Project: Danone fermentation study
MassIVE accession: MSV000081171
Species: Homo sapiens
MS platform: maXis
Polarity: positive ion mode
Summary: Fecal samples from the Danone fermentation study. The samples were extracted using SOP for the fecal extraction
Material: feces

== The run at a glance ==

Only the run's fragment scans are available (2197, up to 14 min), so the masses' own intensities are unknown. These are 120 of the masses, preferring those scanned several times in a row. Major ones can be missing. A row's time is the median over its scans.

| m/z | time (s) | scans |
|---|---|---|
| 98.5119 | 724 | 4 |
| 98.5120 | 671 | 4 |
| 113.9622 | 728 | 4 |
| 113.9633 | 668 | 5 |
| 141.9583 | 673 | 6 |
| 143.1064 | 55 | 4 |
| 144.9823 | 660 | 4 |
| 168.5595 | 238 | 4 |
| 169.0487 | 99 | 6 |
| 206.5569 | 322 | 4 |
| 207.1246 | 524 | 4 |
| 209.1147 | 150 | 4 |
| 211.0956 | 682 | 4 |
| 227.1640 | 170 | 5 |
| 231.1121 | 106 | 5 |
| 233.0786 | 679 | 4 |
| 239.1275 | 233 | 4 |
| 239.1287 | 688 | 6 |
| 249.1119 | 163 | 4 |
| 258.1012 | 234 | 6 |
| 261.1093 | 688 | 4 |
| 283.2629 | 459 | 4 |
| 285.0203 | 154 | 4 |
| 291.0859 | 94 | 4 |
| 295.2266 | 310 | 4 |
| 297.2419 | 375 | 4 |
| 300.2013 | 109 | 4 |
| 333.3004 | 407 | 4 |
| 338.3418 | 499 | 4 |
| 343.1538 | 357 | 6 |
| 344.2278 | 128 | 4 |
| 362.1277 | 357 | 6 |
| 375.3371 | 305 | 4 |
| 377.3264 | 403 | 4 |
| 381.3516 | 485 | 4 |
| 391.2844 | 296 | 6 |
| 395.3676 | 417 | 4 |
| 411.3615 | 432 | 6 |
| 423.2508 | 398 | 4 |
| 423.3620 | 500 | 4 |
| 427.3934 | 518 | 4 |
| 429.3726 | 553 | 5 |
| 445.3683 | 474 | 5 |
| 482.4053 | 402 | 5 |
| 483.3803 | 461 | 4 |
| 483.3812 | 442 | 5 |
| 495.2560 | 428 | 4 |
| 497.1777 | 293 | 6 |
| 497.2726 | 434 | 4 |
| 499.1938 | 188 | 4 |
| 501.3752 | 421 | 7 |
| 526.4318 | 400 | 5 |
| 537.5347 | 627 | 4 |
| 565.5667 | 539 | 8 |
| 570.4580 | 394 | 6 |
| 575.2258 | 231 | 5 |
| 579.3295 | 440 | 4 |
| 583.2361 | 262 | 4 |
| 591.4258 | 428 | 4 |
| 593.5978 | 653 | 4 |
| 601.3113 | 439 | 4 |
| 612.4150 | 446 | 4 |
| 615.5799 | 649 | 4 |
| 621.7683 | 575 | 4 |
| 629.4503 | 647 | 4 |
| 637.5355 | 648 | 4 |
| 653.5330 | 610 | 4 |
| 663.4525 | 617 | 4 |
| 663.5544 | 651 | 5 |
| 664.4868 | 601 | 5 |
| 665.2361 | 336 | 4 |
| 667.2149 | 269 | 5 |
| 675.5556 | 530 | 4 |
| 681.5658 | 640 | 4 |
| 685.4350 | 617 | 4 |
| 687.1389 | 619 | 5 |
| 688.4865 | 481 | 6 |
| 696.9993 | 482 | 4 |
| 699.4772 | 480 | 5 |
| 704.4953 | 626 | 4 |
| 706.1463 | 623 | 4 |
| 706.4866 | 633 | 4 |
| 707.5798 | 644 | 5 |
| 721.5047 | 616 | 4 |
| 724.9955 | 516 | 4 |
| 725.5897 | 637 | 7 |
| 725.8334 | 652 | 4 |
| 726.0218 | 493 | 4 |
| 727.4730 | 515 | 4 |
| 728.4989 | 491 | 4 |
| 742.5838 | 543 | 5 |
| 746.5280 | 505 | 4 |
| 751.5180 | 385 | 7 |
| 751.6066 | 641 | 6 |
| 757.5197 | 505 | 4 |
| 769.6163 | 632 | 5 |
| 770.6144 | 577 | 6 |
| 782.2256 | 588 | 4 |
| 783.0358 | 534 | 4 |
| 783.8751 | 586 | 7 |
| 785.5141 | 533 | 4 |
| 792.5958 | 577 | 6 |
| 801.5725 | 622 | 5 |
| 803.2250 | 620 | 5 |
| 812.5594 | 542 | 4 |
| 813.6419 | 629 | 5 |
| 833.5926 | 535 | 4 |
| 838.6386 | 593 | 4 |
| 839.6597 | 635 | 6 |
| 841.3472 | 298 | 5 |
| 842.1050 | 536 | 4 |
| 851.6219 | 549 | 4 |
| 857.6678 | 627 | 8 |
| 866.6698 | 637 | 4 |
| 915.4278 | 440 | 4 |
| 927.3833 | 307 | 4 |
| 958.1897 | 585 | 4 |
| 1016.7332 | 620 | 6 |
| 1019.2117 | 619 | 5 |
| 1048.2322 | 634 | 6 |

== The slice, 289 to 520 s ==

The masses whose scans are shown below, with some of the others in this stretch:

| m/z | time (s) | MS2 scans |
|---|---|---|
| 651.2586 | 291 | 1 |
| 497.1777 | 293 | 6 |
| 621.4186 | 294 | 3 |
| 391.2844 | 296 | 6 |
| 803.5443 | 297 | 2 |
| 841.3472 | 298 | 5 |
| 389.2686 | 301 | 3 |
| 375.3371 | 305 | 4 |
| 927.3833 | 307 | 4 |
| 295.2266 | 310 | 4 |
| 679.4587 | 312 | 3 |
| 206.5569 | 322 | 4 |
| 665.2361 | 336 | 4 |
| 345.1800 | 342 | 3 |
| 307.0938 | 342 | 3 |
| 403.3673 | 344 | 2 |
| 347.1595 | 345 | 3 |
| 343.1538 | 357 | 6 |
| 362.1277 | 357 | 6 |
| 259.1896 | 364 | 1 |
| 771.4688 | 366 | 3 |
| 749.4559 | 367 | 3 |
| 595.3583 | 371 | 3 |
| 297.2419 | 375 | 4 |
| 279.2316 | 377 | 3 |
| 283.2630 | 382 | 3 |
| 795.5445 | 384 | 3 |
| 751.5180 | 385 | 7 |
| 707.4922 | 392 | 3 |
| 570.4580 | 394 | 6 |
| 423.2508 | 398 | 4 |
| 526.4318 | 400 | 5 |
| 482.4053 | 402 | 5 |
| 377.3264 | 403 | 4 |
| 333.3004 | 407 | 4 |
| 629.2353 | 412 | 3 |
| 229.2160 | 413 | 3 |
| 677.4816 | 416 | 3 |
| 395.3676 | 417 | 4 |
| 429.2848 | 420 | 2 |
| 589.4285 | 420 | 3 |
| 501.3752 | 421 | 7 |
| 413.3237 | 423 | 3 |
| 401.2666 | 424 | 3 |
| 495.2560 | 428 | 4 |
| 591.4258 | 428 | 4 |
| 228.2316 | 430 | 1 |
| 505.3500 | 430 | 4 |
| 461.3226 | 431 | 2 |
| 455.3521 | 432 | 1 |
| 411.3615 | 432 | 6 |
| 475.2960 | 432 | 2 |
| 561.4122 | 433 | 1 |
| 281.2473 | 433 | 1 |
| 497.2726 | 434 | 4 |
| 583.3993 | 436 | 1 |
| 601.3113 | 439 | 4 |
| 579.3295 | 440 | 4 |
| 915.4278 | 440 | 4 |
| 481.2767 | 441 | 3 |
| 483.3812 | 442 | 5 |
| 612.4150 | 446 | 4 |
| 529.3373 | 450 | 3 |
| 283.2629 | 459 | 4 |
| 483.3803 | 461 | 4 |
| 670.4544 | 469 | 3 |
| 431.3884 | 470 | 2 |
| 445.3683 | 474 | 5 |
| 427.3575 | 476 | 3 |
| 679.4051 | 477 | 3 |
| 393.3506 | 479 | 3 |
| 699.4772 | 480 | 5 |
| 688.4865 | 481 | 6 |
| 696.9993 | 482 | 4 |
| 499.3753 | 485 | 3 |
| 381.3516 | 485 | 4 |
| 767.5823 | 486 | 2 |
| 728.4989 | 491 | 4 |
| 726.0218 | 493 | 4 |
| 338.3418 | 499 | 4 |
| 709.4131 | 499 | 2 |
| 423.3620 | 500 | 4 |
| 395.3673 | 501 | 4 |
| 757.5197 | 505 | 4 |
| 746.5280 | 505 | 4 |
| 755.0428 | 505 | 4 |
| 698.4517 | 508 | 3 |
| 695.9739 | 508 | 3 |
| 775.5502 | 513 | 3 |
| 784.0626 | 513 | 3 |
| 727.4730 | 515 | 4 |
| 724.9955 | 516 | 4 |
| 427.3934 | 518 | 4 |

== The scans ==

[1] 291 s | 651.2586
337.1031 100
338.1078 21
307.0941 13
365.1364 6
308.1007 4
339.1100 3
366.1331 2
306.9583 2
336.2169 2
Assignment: Best ion formula, uncertain: C36H38N2NaO8+. The selected precursor is its M+2 isotope peak. Estimated probability 0.63.

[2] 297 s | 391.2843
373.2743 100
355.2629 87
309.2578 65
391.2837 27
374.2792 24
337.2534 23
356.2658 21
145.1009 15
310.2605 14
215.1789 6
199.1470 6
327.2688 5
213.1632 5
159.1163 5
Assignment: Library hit: 12-Ketolithocholic acid; C24H38O4; [M+H]+; CC(CCC(=O)O)C1CCC2C3CCC4CC(O)CCC4(C)C3CC(=O)C12C.
Peak assignments:
- 391.2837: C24H39O4+ precursor
- 373.2743: C24H37O3+ (loss of H2O)
- 355.2629: C24H35O2+ (loss of 2 H2O)
- 337.2534: C24H33O+ (loss of 3 H2O)
- 327.2688: C23H35O+ (loss of CH2O2 + H2O)
- 309.2578: C23H33+
- 215.1789: C16H23+ (loss of C8H16O4)
- 213.1632: C16H21+ (loss of C8H18O4)
- 199.1470: C15H19+ (loss of C9H20O4)
- 145.1009: C11H13+

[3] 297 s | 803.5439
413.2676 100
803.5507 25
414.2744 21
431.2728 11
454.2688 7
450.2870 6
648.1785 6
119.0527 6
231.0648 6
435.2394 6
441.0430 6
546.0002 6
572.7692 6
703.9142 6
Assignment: Elutes with scan 2, and together they fit one molecule, C24H38O4, as [M+H]+ there and [2M+Na]+ here. So this ion is probably C48H76NaO8+.
Peak assignments:
- 803.5507: C48H76NaO8+ precursor
- 435.2394: C24H35O7+
- 231.0648: C13H11O4+

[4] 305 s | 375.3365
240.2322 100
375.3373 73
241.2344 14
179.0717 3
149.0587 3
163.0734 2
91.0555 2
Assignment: [M]+ of C24H43N2O; probably benzyl-[3-(dodecanoylamino)propyl]-dimethylazanium, CCCCCCCCCCCC(=O)NCCC[N+](C)(C)Cc1ccccc1 or a near isomer. Estimated probability 0.73.
Peak assignments:
- 375.3373: C24H43N2O+ precursor
- 240.2322: C15H30NO+ (loss of C9H13N)

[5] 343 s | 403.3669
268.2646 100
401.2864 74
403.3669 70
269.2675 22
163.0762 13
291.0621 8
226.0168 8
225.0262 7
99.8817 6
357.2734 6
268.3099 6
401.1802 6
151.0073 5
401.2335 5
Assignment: Best ion formula, uncertain: C26H47N2O+.

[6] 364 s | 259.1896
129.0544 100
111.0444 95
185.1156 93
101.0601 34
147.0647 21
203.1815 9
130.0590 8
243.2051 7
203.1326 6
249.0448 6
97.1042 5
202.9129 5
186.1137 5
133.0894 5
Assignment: Low-mass fragments fit 101.0601 C5H9O2+.

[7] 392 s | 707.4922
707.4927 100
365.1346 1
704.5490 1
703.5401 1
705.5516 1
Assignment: Best ion formula, uncertain: C35H72NaO12+. Another ion of the same compound would help confirm this.

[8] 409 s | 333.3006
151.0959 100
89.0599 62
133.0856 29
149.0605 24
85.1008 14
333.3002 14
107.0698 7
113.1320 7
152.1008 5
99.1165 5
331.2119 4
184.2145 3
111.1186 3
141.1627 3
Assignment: The ion is C19H41O4+. Estimated probability 1.00. Likely class: Organooxygen compounds.
Peak assignments:
- 333.3002: C19H41O4+ precursor
- 151.0959: C6H15O4+ (loss of C13H26)
- 113.1320: C8H17+
- 107.0698: C4H11O3+
- 99.1165: C7H15+
- 85.1008: C6H13+

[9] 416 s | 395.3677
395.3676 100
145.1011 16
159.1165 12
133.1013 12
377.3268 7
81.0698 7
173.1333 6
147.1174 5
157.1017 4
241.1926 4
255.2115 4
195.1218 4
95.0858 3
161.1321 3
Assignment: Best ion formula, uncertain: C29H47+. This scan alone may not settle the call. Estimated probability 0.81.
Peak assignments:
- 395.3676: C29H47+ precursor
- 255.2115: C19H27+ (loss of C10H20)
- 161.1321: C12H17+
- 159.1165: C12H15+
- 157.1017: C12H13+
- 147.1174: C11H15+
- 145.1011: C11H13+
- 133.1013: C10H13+
- 95.0858: C7H11+
- 81.0698: C6H9+
Possible structures (probability):
- Ikshusterol, CCC(CCC(C)C1CCC2C3C(O)C=C4CC(O)CCC4(C)C3CCC12C)C(C)C as [M+H-2H2O]+, p=11%
- CCC(CCC(C)C1CCC2C3C=CC4=CC=CCC4(C)C3CCC12C)C(C)C as [M+H]+, p=8%
- CC=C(CCC(C)C1CCC2C3CC=C4C=CCCC4(C)C3CCC12C)C(C)C as [M+H]+, p=5%
- none of these, p=76%

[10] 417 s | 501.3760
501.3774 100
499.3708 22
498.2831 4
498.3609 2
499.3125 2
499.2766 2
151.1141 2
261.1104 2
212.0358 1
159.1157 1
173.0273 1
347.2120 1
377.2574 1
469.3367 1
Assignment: Best ion formula, uncertain: C26H54NaO7+. Another ion of the same compound would help confirm this.

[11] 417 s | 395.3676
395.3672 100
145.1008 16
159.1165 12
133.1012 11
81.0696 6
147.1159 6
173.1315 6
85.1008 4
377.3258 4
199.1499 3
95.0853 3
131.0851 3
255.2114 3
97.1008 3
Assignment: Best ion formula, uncertain: C29H47+. Estimated probability 0.88. Likely class: Steroids and steroid derivatives.
Peak assignments:
- 395.3672: C29H47+ precursor
- 255.2114: C19H27+ (loss of C10H20)
- 173.1315: C13H17+
- 159.1165: C12H15+
- 147.1159: C11H15+
- 145.1008: C11H13+
- 133.1012: C10H13+
- 131.0851: C10H11+
- 97.1008: C7H13+
- 95.0853: C7H11+
- 85.1008: C6H13+
- 81.0696: C6H9+
Possible structures (probability):
- Ikshusterol, CCC(CCC(C)C1CCC2C3C(O)C=C4CC(O)CCC4(C)C3CCC12C)C(C)C as [M+H-2H2O]+, p=19%
- Stigmast-4-ene-3,6-diol, CCC(CCC(C)C1CCC2C3CC(O)C4=CC(O)CCC4(C)C3CCC12C)C(C)C as [M+H-2H2O]+, p=4%
- CCC(CCC(C)C1CCC2C3C=CC4=CC=CCC4(C)C3CCC12C)C(C)C as [M+H]+, p=4%
- none of these, p=73%

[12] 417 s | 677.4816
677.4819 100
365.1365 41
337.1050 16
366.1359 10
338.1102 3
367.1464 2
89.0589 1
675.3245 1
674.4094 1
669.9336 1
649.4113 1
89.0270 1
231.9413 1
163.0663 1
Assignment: Best ion formula, uncertain: C34H70NaO11+. Another ion of the same compound would help confirm this.

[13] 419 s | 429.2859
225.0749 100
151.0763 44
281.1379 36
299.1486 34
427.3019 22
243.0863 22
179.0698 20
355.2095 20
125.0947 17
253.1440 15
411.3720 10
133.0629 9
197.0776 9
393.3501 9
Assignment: Likely formula C23H40O7 ([M+H]+, ion C23H41O7+). This scan alone may not settle the call. Estimated probability 0.87.
Peak assignments:
- 355.2095: C19H31O6+ (loss of C4H10O)
- 299.1486: C15H23O6+ (loss of C8H18O)
- 253.1440: C14H21O4+ (loss of C9H20O3)
- 243.0863: C11H15O6+ (loss of C12H26O)
- 225.0749: C11H13O5+
- 179.0698: C10H11O3+

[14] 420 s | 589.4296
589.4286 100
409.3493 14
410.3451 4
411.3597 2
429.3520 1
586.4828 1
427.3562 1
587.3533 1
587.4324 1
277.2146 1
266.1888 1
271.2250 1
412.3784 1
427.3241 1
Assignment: Best ion formula, uncertain: C30H62NaO9+. Another ion of the same compound would help confirm this.

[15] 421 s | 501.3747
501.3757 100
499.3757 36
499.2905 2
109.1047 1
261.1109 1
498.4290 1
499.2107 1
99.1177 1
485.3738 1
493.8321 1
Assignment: Best ion formula, uncertain: C26H54NaO7+. Another ion of the same compound would help confirm this.

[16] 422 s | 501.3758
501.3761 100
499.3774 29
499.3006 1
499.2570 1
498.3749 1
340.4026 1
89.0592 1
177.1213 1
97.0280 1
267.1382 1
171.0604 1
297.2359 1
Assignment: Best ion formula, uncertain: C26H54NaO7+. Another ion of the same compound would help confirm this.

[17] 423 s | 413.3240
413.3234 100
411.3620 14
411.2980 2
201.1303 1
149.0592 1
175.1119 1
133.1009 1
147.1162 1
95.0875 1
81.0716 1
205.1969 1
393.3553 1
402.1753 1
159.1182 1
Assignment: Low-mass fragments fit 147.1162 C11H15+, 133.1009 C10H13+.

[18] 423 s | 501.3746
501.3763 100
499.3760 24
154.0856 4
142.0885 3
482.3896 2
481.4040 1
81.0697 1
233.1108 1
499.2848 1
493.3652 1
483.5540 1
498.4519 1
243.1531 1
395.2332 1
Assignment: Best ion formula, uncertain: C26H54NaO7+. Another ion of the same compound would help confirm this.

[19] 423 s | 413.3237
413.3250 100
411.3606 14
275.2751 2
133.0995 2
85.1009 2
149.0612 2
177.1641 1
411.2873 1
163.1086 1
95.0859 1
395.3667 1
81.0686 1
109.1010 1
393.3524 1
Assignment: Low-mass fragments fit 109.1010 C8H13+, 95.0859 C7H11+, 85.1009 C6H13+.

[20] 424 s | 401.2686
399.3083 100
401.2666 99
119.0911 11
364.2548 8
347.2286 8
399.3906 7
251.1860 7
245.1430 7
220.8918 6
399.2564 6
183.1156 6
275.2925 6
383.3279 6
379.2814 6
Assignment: Best ion formula, uncertain: C23H38NaO4+. Another ion of the same compound would help confirm this.

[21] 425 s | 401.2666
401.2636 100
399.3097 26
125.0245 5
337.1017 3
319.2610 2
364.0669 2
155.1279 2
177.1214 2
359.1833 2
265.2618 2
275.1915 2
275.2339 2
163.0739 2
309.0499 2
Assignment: The ion is C23H38NaO4+. Another ion of the same compound would help confirm this.

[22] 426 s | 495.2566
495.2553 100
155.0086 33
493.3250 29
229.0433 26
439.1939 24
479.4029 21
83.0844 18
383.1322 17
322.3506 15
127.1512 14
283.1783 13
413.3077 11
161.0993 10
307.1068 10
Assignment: Precursor loses C4H8 to 439.1939. Low-mass fragments fit 83.0844 C6H11+.

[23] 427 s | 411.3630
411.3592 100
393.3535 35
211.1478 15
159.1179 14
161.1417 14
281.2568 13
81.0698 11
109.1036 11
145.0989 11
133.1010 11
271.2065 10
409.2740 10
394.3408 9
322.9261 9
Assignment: Best ion formula, uncertain: C29H47O+.

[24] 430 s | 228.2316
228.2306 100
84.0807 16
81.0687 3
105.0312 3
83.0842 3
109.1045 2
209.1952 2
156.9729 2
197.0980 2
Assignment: Likely formula C14H29NO ([M+H]+, ion C14H30NO+). Estimated probability 0.74.
Peak assignments:
- 228.2306: C14H30NO+ precursor
- 84.0807: C5H10N+ (loss of C9H20O)
- 81.0687: C6H9+
Possible structures for C14H29NO [M+H]+ (probability):
- 2,4-dimethyl-1-piperidin-2-ylheptan-2-ol, CCCC(C)CC(C)(O)CC1CCCCN1, p=14%
- methyl tridecanimidate, CCCCCCCCCCCCC(=N)OC, p=6%
- none of these, p=80%

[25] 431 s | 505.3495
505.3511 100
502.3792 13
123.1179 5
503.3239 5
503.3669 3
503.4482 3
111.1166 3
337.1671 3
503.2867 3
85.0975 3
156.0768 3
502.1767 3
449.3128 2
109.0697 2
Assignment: Best ion formula, uncertain: C30H49O6+. This scan alone may not settle the call.

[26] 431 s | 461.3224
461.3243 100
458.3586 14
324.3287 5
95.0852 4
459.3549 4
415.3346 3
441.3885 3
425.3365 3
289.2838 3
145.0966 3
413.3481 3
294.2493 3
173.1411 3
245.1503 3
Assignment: Best ion formula, uncertain: C28H45O5+. This scan alone may not settle the call.

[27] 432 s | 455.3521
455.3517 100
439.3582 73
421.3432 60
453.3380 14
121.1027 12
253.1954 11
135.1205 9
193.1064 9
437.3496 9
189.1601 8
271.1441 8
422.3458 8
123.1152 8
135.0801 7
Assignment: The ion is C30H47O3+.

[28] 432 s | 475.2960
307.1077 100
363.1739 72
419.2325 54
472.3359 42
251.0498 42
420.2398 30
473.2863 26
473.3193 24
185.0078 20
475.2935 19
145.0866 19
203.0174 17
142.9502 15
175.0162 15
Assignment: Likely formula C28H43O4P ([M+H]+, ion C28H44O4P+).

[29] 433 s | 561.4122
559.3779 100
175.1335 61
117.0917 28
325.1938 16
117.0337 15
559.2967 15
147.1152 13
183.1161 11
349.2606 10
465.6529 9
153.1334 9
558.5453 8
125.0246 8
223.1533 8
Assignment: Best ion formula, uncertain: C34H57O6+. This scan alone may not settle the call.

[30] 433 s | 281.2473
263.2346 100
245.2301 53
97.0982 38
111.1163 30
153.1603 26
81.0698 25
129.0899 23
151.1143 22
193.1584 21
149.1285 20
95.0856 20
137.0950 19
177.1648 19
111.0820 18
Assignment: The ion is C18H33O2+. This scan alone may not settle the call.

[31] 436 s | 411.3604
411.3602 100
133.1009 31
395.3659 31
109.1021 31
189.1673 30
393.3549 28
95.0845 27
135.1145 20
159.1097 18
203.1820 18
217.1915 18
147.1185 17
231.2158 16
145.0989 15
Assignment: The ion is C29H47O+.

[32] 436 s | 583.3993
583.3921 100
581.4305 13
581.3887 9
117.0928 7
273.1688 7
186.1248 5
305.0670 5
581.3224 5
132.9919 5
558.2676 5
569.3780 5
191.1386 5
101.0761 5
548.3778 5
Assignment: Best ion formula, uncertain: C34H56NaO6+. Another ion of the same compound would help confirm this.

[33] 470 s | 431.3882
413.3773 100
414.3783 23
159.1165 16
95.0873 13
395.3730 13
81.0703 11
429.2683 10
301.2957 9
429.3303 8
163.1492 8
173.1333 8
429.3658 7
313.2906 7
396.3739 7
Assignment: The ion is C29H51O2+. Estimated probability 0.99.
Peak assignments:
- 413.3773: C29H49O+ (loss of H2O)
- 159.1165: C12H15+
- 81.0703: C6H9+

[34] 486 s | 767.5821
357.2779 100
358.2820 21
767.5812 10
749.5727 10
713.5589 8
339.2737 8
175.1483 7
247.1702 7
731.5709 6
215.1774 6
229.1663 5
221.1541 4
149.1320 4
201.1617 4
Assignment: Likely formula C48H78O7 ([M+H]+, ion C48H79O7+). Estimated probability 0.91. Likely class: Steroids and steroid derivatives.
Peak assignments:
- 767.5812: C48H79O7+ precursor
- 749.5727: C48H77O6+ (loss of H2O)
- 357.2779: C24H37O2+
- 247.1702: C16H23O2+
- 221.1541: C14H21O2+
- 175.1483: C13H19+
- 149.1320: C11H17+
Possible structures for C48H78O7 [M+H]+ (probability):
- CC(CCC(=O)OC1CCC2(C)C(CCC3C2CC(O)C2(C)C(C(C)CCC(=O)O)CCC32)C1)C1CCC2C3CCC4CC(O)CCC4(C)C3CC(O)C12C, p=7%
- CC(CCC(=O)OC1CCC2(C)C(C1)CC(O)C1C2CCC2(C)C(C(C)CCC(=O)O)CCC12)C1CCC2C3C(O)CC4CC(O)CCC4(C)C3CCC12C, p=7%
- CC(CCC(=O)O)C1CCC2C3C(O)CC4CC(OC(=O)CCC(C)C5CCC6C7CCC8CC(O)CCC8(C)C7CC(O)C56C)CCC4(C)C3CCC12C, p=3%
- none of these, p=83%

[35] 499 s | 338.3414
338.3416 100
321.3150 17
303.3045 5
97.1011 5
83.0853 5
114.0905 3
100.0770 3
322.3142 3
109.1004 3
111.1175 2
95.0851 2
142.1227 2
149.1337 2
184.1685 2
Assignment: C22H43NO, seen as [M+H]+: FA 22:1 amide. (fatty acid amide).
Peak assignments:
- 338.3416: C22H44NO+ precursor
- 321.3150: C22H41O+ (loss of NH3)
- 303.3045: C22H39+ (loss of H2O + NH3)
- 184.1685: C11H22NO+ (loss of C11H22)
- 142.1227: C8H16NO+ (loss of C14H28)
- 114.0905: C6H12NO+
- 111.1175: C8H15+
- 109.1004: C8H13+
- 97.1011: C7H13+
- 95.0851: C7H11+
- 83.0853: C6H11+

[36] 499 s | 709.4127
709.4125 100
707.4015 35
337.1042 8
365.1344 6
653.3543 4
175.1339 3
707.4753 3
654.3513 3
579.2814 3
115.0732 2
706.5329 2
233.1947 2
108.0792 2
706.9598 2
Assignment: Ion C41H51F2N8O+; neutral C41H50F2N8O, RDBE 20; structure open.
Peak assignments:
- 709.4125: C41H51F2N8O+ precursor
- 653.3543: C37H43F2N8O+ (loss of C4H8)
- 579.2814: C33H33F2N8+ (loss of C8H18O)
- 365.1344: C26H18FO+
- 337.1042: C19H11N7+•
- 175.1339: C7H16FN4+

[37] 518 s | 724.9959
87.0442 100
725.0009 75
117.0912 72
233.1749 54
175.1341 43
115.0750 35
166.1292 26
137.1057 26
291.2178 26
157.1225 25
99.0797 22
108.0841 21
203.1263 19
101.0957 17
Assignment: Low-mass fragments fit 157.1225 C9H17O2+, 117.0912 C6H13O2+, 87.0442 C4H7O2+.

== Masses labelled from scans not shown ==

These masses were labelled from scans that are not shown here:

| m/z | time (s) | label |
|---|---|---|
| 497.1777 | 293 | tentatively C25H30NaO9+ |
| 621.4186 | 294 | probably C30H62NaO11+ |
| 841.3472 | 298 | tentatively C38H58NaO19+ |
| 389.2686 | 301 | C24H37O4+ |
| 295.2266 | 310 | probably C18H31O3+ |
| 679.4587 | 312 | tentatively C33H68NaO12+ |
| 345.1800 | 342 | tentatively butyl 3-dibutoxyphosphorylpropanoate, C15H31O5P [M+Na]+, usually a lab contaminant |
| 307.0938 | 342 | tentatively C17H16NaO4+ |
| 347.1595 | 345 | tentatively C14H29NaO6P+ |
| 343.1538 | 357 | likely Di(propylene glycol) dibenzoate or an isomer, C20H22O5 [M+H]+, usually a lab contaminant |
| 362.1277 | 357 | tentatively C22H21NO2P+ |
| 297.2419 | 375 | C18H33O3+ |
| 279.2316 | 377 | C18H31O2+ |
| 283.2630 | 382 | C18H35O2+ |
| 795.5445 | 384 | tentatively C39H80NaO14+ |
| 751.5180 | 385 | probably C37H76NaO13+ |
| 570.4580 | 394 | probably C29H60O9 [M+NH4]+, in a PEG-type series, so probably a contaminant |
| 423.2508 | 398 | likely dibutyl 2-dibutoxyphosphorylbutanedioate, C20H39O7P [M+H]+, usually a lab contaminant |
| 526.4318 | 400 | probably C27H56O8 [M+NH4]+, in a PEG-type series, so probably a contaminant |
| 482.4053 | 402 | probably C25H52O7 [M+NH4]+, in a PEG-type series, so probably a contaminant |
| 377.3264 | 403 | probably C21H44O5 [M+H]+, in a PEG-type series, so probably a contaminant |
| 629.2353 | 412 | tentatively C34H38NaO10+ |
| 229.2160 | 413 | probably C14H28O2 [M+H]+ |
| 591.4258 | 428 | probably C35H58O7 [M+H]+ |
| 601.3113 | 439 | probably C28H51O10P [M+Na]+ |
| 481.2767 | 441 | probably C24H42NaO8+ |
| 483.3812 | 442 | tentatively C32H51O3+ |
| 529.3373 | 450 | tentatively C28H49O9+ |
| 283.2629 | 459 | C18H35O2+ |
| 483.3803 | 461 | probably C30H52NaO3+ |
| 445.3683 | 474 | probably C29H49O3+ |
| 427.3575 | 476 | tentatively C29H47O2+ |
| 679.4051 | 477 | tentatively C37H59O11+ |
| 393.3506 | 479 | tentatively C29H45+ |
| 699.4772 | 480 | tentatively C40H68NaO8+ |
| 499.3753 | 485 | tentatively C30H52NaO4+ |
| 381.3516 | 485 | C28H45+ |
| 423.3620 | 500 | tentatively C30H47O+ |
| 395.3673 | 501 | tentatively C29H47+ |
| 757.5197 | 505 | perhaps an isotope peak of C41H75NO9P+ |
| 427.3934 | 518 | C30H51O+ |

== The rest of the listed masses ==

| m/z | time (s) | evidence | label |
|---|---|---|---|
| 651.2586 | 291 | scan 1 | perhaps an isotope peak of C36H38N2NaO8+ |
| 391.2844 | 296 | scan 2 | putatively 12-Ketolithocholic acid, C24H38O4 [M+H]+ |
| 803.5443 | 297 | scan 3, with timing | probably [2M+Na]+ of the molecule that gives 391.2844 (putatively 12-Ketolithocholic acid) |
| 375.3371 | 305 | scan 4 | likely benzyl-[3-(dodecanoylamino)propyl]-dimethylazanium or an isomer, C24H43N2O [M]+, usually a lab contaminant |
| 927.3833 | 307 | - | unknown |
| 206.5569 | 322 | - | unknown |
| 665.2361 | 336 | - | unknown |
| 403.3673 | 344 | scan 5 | tentatively C26H47N2O+ |
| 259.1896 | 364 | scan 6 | unknown |
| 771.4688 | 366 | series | likely an ethoxylated polymer, in a series 44.026 Da apart in neutral mass |
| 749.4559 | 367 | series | likely an ethoxylated polymer, in a series 44.026 Da apart in neutral mass |
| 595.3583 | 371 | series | likely an ethoxylated polymer, in a series 44.026 Da apart in neutral mass |
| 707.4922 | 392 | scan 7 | tentatively C35H72NaO12+ |
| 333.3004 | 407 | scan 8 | C19H41O4+, in a PEG-type series, so probably a contaminant |
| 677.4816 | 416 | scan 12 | tentatively C34H70NaO11+ |
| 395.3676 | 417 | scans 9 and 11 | tentatively C29H47+ |
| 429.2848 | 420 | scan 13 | probably C23H40O7 [M+H]+ |
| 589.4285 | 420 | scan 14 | tentatively C30H62NaO9+ |
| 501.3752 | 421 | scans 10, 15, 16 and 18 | tentatively C26H54NaO7+ |
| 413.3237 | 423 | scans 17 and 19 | unknown |
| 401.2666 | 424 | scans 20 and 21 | tentatively C23H38NaO4+ |
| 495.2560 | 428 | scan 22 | unknown |
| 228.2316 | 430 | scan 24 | probably C14H29NO [M+H]+ |
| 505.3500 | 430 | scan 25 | tentatively C30H49O6+ |
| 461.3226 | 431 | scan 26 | tentatively C28H45O5+ |
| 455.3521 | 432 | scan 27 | probably C30H47O3+ |
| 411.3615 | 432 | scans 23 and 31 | tentatively C29H47O+ |
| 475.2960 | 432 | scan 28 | probably C28H43O4P [M+H]+ |
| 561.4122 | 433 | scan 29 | tentatively C34H57O6+ |
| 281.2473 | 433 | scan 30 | probably C18H33O2+ |
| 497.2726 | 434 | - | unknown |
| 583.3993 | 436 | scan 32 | tentatively C34H56NaO6+ |
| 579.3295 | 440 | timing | probably [M+H]+ of the molecule that gives 601.3113 (C28H51O10P) |
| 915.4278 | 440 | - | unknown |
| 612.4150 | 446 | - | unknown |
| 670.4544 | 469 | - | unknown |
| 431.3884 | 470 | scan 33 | C29H51O2+ |
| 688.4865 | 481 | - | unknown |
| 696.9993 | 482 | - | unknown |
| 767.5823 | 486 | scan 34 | probably C48H78O7 [M+H]+ |
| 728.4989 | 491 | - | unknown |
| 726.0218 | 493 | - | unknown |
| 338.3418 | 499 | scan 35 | putatively FA 22:1 amide, C22H43NO [M+H]+, usually a lab contaminant |
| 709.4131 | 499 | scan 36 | C41H51F2N8O+ |
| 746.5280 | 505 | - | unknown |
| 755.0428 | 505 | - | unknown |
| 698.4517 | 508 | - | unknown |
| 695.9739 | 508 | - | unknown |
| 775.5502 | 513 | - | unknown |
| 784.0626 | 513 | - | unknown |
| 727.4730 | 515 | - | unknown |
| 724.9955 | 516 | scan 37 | unknown |

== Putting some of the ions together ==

- At 296 s, 2 masses probably come from one molecule, putatively 12-Ketolithocholic acid (C24H38O4): 391.2844 [M+H]+ and 803.5443 [2M+Na]+.
- At 439 s, 2 masses probably come from one molecule, C28H51O10P: 601.3113 [M+Na]+ and 579.3295 [M+H]+.